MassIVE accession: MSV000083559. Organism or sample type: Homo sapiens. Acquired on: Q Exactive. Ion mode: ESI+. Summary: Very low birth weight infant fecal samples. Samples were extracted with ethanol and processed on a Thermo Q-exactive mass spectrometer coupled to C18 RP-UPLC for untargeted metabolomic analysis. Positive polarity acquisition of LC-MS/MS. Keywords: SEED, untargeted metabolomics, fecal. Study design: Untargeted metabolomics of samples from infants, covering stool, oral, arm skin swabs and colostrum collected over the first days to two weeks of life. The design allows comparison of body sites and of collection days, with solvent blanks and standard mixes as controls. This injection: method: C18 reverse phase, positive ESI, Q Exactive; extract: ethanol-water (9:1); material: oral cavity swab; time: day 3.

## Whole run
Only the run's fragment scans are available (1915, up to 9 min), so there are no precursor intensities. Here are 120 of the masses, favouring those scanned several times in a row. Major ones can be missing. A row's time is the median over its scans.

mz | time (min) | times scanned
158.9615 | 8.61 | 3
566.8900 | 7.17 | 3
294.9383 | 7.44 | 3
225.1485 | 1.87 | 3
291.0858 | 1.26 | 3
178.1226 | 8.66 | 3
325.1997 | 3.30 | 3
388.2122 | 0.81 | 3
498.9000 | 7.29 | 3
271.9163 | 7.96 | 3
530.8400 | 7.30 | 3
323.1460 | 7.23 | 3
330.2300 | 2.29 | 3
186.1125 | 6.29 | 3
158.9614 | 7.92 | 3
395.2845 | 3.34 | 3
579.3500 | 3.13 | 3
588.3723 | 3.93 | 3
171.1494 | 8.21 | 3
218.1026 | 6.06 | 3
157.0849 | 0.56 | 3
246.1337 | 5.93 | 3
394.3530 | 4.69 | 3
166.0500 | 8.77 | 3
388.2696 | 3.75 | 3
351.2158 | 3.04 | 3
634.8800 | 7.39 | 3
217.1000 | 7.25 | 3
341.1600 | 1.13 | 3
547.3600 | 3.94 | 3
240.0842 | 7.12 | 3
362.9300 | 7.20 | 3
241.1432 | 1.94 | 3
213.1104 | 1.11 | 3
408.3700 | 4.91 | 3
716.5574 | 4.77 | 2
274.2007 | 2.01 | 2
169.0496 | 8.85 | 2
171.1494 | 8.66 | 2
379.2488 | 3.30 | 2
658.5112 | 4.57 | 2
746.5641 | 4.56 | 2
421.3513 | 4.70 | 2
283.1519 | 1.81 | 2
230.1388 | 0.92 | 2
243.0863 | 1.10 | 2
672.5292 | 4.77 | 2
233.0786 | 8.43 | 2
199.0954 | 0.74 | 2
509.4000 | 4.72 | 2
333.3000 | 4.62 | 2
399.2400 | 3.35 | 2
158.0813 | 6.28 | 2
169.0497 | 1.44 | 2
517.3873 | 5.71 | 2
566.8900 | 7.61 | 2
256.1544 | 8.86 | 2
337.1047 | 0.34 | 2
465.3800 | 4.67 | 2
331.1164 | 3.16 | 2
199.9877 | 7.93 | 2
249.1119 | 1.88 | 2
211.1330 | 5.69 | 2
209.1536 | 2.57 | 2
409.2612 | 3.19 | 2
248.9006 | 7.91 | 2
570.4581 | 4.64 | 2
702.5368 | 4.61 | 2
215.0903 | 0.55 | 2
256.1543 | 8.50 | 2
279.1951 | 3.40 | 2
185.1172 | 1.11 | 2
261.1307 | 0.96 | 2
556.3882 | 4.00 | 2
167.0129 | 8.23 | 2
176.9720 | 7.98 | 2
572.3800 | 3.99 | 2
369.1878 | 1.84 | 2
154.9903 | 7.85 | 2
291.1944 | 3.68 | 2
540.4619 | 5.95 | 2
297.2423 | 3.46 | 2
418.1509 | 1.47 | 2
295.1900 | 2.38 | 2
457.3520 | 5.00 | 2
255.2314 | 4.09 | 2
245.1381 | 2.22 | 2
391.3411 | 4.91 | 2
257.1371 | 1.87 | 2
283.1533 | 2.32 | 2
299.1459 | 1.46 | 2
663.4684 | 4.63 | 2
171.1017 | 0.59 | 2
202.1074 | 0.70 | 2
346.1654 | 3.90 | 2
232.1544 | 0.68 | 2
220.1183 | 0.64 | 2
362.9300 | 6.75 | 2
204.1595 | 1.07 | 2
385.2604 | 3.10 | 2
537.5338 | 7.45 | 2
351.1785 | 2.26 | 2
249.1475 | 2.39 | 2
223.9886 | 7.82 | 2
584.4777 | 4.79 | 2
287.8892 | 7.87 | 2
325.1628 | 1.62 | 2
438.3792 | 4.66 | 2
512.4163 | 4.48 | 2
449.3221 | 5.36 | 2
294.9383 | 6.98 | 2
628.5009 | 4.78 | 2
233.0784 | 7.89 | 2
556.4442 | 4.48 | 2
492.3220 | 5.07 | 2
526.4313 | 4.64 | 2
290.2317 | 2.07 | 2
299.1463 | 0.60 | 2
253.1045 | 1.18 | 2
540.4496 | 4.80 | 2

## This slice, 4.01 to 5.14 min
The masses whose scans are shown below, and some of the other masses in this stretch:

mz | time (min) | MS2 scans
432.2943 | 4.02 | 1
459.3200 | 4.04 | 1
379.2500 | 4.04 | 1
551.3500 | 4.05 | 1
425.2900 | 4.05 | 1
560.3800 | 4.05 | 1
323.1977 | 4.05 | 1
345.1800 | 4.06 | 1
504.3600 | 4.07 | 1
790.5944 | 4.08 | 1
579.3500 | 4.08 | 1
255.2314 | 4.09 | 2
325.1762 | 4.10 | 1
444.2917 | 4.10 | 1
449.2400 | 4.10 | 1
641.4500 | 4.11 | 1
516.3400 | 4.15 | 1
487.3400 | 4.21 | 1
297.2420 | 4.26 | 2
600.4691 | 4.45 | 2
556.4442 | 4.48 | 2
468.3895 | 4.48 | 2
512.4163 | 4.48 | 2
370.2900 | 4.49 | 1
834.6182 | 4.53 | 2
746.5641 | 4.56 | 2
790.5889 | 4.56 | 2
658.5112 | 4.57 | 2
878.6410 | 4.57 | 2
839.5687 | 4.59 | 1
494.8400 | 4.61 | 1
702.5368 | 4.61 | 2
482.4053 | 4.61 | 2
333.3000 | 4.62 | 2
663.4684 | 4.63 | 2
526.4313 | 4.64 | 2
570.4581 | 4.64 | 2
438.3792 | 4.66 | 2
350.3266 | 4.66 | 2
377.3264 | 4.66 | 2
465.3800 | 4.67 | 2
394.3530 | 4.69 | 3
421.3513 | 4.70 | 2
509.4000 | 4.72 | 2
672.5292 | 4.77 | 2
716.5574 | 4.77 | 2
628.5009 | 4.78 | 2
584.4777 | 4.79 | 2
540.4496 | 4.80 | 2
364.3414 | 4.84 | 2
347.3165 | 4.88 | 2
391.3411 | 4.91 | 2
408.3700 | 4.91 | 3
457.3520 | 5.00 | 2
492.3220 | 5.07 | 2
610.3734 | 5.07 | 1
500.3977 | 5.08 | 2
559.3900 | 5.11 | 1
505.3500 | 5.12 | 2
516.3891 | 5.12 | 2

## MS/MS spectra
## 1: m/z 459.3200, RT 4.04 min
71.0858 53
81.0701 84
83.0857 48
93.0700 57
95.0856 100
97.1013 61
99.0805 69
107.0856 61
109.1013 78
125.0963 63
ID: Small ions: 109.1013 C8H13+, 107.0856 C8H11+, 99.0805 C6H11O+, 97.1013 C7H13+, 95.0856 C7H11+, 93.0700 C7H9+, 83.0857 C6H11+, 81.0701 C6H9+, 71.0858 C5H11+. Ranked ion formulas (unconfirmed): C27H43N2O4+ 0.17. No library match.

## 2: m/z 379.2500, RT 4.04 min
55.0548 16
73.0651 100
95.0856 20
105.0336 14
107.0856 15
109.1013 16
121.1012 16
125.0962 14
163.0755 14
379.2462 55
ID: Ion C22H35O5+, likely [M+H]+ of C22H34O5; structure open. A better scan would help confirm this. Confidence 0.75.
Assigned peaks: 379.2462: precursor; 163.0755: C10H11O2+; 109.1013: C8H13+; 107.0856: C8H11+; 105.0336: C7H5O+; 95.0856: C7H11+; 73.0651: C4H9O+; 55.0548: C4H7+

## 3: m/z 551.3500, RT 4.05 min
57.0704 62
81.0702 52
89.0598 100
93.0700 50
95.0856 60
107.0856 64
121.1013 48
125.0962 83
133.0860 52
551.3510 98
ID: Small ions: 107.0856 C8H11+, 95.0856 C7H11+, 93.0700 C7H9+, 89.0598 C4H9O2+, 81.0702 C6H9+, 57.0704 C4H9+. Often a marker: 89.0598 (polyethylene glycol unit); isomers are possible. Formula: undetermined. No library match. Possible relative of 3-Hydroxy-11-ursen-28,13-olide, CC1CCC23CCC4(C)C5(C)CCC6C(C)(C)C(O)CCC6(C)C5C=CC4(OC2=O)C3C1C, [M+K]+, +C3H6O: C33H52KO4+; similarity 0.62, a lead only.

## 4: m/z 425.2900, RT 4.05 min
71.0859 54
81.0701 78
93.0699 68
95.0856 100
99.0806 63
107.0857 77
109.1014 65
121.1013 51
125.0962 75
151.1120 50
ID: Ion C24H41O6+, likely [M+H]+ of C24H40O6; structure open. Confidence 0.81.
Assigned peaks: 151.1120: C10H15O+; 109.1014: C8H13+; 107.0857: C8H11+; 99.0806: C6H11O+; 95.0856: C7H11+; 93.0699: C7H9+; 81.0701: C6H9+; 71.0859: C5H11+

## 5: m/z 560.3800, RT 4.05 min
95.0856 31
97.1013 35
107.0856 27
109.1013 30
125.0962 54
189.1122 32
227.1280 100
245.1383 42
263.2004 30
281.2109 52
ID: Best ion formula, uncertain: C29H54NO9+. A better scan would help confirm this. Confidence 0.71.
Assigned peaks: 281.2109: C17H29O3+; 263.2004: C17H27O2+; 245.1383: C12H21O5+; 227.1280: C12H19O4+; 189.1122: C9H17O4+; 109.1013: C8H13+; 107.0856: C8H11+; 97.1013: C7H13+; 95.0856: C7H11+

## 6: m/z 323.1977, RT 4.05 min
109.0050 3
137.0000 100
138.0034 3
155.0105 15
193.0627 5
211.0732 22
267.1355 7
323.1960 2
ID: Likely butyl 3-dibutoxyphosphorylpropanoate, CCCCOC(=O)CCP(=O)(OCCCC)OCCCC (C15H31O5P, [M+H]+). Confidence 0.73. Class: Organic phosphonic acids and derivatives.
Assigned peaks: 323.1960: precursor; 267.1355: C11H24O5P+; 211.0732: C7H16O5P+; 193.0627: C7H14O4P+; 155.0105: C3H8O5P+; 137.0000: C3H6O4P+
Candidates for C15H31O5P [M+H]+, with the chance of each: butyl 3-dibutoxyphosphorylpropanoate, CCCCOC(=O)CCP(=O)(OCCCC)OCCCC: 0.73; other: 0.27

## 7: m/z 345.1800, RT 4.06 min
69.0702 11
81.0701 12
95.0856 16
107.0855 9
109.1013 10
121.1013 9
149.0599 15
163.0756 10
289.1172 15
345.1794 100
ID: Appears at about the same time as scan 6, and together they fit one molecule, C15H31O5P, as [M+H]+ there and [M+Na]+ here. Without that clue: Best ion formula, uncertain: C19H25N2O4+. Another ion of the same compound would help confirm this. Confidence 0.52.
Assigned peaks: 345.1794: precursor; 289.1172: C15H17N2O4+; 163.0756: C10H11O2+; 149.0599: C9H9O2+; 109.1013: C8H13+; 107.0855: C8H11+; 95.0856: C7H11+; 81.0701: C6H9+; 69.0702: C5H9+

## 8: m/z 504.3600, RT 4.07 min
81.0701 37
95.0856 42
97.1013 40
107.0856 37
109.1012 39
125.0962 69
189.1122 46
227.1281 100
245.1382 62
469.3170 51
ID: Small ions: 109.1012 C8H13+, 107.0856 C8H11+, 97.1013 C7H13+, 95.0856 C7H11+, 81.0701 C6H9+. Formula: undetermined. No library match.

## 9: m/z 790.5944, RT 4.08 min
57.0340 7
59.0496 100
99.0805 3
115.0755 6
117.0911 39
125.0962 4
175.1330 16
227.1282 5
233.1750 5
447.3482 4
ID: Likely CC(O)COC(C)COC(C)COC(C)COC(C)COC(C)COC(C)COC(C)COC(C)COC(C)COC(C)COC(C)COC(C)CO (C39H80O14, [M+NH4]+). Confidence 0.76. Class: Organooxygen compounds.
Assigned peaks: 233.1750: C12H25O4+; 227.1282: C12H19O4+; 175.1330: C9H19O3+; 117.0911: C6H13O2+; 115.0755: C6H11O2+; 59.0496: C3H7O+; 57.0340: C3H5O+
Candidates for C39H80O14 [M+NH4]+, with the chance of each: CC(O)COC(C)COC(C)COC(C)COC(C)COC(C)COC(C)COC(C)COC(C)COC(C)COC(C)COC(C)COC(C)CO: 0.76; other: 0.24

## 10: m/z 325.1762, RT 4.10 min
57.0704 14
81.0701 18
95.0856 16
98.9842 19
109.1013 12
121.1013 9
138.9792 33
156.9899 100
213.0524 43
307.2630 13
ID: Best ion formula, uncertain: C14H30O6P+. Another ion of the same compound would help confirm this. Confidence 0.66.
Assigned peaks: 213.0524: C6H14O6P+; 156.9899: C2H6O6P+; 138.9792: C2H4O5P+; 109.1013: C8H13+; 98.9842: H4O4P+; 95.0856: C7H11+; 81.0701: C6H9+; 57.0704: C4H9+

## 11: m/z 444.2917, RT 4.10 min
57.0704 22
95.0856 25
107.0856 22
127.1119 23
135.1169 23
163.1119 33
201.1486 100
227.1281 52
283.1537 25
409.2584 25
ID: Small ions: 163.1119 C11H15O+, 135.1169 C10H15+, 127.1119 C8H15O+, 107.0856 C8H11+, 95.0856 C7H11+, 57.0704 C4H9+. Formula: undetermined. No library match.

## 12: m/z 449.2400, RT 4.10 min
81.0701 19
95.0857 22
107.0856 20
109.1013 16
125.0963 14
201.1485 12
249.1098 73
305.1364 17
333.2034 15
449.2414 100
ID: Best ion formula, uncertain: C22H33N4O6+. This spectrum alone may not be enough to confirm it. Confidence 0.59.
Assigned peaks: 449.2414: precursor; 333.2034: C15H29N2O6+; 305.1364: C15H19N3O4+•; 249.1098: C12H15N3O3+•; 201.1485: C11H21O3+; 109.1013: C8H13+; 107.0856: C8H11+; 95.0857: C7H11+; 81.0701: C6H9+

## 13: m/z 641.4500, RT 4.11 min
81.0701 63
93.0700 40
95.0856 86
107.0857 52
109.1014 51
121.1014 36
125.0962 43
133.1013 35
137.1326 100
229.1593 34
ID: Small ions: 137.1326 C10H17+, 133.1013 C10H13+, 109.1014 C8H13+, 107.0857 C8H11+, 95.0856 C7H11+, 93.0700 C7H9+, 81.0701 C6H9+. Ranked ion formulas (unconfirmed): C32H65O12+ 0.20. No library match.

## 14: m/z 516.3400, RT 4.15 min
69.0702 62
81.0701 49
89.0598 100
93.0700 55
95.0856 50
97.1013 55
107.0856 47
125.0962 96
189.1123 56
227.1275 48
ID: Small ions: 107.0856 C8H11+, 97.1013 C7H13+, 95.0856 C7H11+, 93.0700 C7H9+, 89.0598 C4H9O2+, 81.0701 C6H9+, 69.0702 C5H9+. Often a marker: 89.0598 (polyethylene glycol unit); isomers are possible. Formula: undetermined. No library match.

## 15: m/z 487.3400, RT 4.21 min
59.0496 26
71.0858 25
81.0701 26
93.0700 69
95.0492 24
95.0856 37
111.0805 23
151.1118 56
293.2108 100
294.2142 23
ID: Best ion formula, uncertain: C30H47O5+. A better scan would help confirm this. Confidence 0.76.
Assigned peaks: 293.2108: C18H29O3+; 151.1118: C10H15O+; 111.0805: C7H11O+; 95.0856: C7H11+; 95.0492: C6H7O+; 93.0700: C7H9+; 81.0701: C6H9+; 71.0858: C5H11+; 59.0496: C3H7O+

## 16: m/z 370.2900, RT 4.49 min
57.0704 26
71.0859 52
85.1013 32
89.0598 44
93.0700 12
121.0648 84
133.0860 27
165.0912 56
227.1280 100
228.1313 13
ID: Small ions: 133.0860 C6H13O3+, 93.0700 C7H9+, 89.0598 C4H9O2+, 85.1013 C6H13+, 71.0859 C5H11+, 57.0704 C4H9+. Often a marker: 133.0860 (polyethylene glycol unit), 89.0598 (polyethylene glycol unit); isomers are possible. Formula: undetermined. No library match.

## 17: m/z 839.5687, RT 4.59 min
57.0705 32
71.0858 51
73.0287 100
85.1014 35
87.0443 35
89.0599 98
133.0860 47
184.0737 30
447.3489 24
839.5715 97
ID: Ion C41H84NaO15+, likely [M+Na]+ of C41H84O15; structure open. Another ion of the same compound would help confirm this. Confidence 0.74.
Assigned peaks: 839.5715: precursor; 447.3489: C28H47O4+; 133.0860: C6H13O3+; 89.0599: C4H9O2+; 87.0443: C4H7O2+; 85.1014: C6H13+; 73.0287: C3H5O2+; 71.0858: C5H11+; 57.0705: C4H9+

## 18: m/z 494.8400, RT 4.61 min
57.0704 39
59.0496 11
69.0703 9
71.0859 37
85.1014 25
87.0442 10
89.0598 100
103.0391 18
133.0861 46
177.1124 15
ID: Small ions: 133.0861 C6H13O3+, 103.0391 C4H7O3+, 89.0598 C4H9O2+, 87.0442 C4H7O2+, 85.1014 C6H13+, 71.0859 C5H11+, 69.0703 C5H9+, 59.0496 C3H7O+, 57.0704 C4H9+. Often a marker: 133.0861 (polyethylene glycol unit), 89.0598 (polyethylene glycol unit); isomers are possible. Formula: undetermined. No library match.

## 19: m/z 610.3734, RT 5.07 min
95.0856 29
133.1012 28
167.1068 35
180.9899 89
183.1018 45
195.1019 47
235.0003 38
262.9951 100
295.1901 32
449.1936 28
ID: Small ions: 133.1012 C10H13+, 95.0856 C7H11+. Ranked ion formulas (unconfirmed): C29H57NO10P+ 0.27. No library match.

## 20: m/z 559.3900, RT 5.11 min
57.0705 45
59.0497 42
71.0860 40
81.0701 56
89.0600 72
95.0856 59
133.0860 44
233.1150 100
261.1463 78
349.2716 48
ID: Small ions: 95.0856 C7H11+, 89.0600 C4H9O2+, 81.0701 C6H9+, 71.0860 C5H11+, 59.0497 C3H7O+, 57.0705 C4H9+. Often a marker: 89.0600 (polyethylene glycol unit); isomers are possible. Formula: undetermined. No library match.

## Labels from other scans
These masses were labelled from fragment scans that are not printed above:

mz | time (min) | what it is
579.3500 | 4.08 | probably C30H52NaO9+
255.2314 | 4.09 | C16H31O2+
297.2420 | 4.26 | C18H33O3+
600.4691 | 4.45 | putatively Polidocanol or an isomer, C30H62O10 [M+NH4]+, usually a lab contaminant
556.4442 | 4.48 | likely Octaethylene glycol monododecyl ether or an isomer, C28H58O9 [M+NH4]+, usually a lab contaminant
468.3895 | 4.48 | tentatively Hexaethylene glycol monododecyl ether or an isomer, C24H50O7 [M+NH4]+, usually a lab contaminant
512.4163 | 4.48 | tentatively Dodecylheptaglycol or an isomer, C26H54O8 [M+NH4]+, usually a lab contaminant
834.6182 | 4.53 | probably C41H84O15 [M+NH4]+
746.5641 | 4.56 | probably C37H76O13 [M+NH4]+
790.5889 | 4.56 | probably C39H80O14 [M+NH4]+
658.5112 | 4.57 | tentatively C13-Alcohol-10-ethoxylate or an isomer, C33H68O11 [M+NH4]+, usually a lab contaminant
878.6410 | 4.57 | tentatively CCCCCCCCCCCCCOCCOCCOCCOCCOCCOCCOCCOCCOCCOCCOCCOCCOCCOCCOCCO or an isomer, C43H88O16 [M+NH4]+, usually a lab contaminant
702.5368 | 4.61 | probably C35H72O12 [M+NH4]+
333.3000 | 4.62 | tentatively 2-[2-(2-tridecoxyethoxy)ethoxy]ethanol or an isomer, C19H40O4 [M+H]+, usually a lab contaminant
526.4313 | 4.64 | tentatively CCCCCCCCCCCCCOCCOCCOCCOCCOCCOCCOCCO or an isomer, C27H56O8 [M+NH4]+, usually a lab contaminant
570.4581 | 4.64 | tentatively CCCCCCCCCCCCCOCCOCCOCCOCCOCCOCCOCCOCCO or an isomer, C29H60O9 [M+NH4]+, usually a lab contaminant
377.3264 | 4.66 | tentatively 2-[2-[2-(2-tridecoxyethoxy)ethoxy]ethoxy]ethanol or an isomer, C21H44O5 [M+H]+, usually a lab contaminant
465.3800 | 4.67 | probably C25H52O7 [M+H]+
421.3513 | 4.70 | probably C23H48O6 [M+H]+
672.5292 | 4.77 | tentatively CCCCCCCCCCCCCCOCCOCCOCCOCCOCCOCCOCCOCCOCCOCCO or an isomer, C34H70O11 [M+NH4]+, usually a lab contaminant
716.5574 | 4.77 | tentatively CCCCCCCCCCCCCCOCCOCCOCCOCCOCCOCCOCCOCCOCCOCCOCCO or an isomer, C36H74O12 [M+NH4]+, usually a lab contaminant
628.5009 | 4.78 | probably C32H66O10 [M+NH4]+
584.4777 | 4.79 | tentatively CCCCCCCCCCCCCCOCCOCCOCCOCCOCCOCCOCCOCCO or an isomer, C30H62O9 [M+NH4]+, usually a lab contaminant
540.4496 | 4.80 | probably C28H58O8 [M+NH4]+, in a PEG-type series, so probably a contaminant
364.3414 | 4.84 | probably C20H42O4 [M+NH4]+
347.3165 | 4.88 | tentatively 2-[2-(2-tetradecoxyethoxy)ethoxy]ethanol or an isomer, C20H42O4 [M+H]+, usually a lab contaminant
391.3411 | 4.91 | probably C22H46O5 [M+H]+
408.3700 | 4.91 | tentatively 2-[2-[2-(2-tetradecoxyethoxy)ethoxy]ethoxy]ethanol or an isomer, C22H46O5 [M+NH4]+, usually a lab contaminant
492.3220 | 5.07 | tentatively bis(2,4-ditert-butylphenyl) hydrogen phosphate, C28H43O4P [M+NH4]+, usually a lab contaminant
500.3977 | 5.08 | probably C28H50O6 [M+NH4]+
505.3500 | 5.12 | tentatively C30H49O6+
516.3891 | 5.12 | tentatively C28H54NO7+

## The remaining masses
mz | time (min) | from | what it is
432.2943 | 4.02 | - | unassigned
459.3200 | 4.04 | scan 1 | unassigned
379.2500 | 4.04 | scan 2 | probably C22H34O5 [M+H]+
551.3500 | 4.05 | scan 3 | unassigned
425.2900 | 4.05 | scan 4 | probably C24H40O6 [M+H]+
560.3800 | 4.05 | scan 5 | tentatively C29H54NO9+
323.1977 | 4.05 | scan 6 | likely butyl 3-dibutoxyphosphorylpropanoate, C15H31O5P [M+H]+, usually a lab contaminant
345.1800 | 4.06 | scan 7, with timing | tentatively C19H25N2O4+, though it may just be [M+Na]+ of the molecule that gives 323.1977 (likely butyl 3-dibutoxyphosphorylpropanoate), usually a lab contaminant
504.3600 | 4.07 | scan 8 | unassigned
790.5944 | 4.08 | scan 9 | likely CC(O)COC(C)COC(C)COC(C)COC(C)COC(C)COC(C)COC(C)COC(C)COC(C)COC(C)COC(C)COC(C)CO, C39H80O14 [M+NH4]+, usually a lab contaminant
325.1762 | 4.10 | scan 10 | tentatively C14H30O6P+
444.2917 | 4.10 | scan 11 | unassigned
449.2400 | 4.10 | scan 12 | tentatively C22H33N4O6+
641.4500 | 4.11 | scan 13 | unassigned
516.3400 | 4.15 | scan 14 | unassigned
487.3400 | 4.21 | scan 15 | tentatively C30H47O5+
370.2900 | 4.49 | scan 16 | unassigned
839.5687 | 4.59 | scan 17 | probably C41H84O15 [M+Na]+
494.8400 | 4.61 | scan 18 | unassigned
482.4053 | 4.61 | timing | probably [M+NH4]+ of the molecule that gives 465.3800 (C25H52O7)
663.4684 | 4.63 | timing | probably [M+Na]+ of the molecule that gives 658.5112 (tentatively C13-Alcohol-10-ethoxylate or an isomer), usually a lab contaminant
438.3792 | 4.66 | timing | probably [M+NH4]+ of the molecule that gives 421.3513 (C23H48O6)
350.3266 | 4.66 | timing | probably [M+NH4]+ of the molecule that gives 333.3000 (tentatively 2-[2-(2-tridecoxyethoxy)ethoxy]ethanol or an isomer), usually a lab contaminant
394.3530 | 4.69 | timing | probably [M+NH4]+ of the molecule that gives 377.3264 (C21H44O5), usually a lab contaminant
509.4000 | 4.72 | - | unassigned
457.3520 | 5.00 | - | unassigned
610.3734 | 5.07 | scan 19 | unassigned
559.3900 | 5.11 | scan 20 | unassigned

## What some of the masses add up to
- At 4.57 min, 2 masses probably come from one molecule, tentatively C13-Alcohol-10-ethoxylate or an isomer (C33H68O11), usually a lab contaminant: 658.5112 [M+NH4]+ and 663.4684 [M+Na]+.
- At 4.62 min, 2 masses probably come from one molecule, tentatively 2-[2-(2-tridecoxyethoxy)ethoxy]ethanol or an isomer (C19H40O4), usually a lab contaminant: 333.3000 [M+H]+ and 350.3266 [M+NH4]+.
- At 4.66 min, 2 masses probably come from one molecule, tentatively 2-[2-[2-(2-tridecoxyethoxy)ethoxy]ethoxy]ethanol or an isomer (C21H44O5), usually a lab contaminant: 377.3264 [M+H]+ and 394.3530 [M+NH4]+.
- At 4.67 min, 2 masses probably come from one molecule, C25H52O7: 465.3800 [M+H]+ and 482.4053 [M+NH4]+.
- At 4.70 min, 2 masses probably come from one molecule, C23H48O6: 421.3513 [M+H]+ and 438.3792 [M+NH4]+.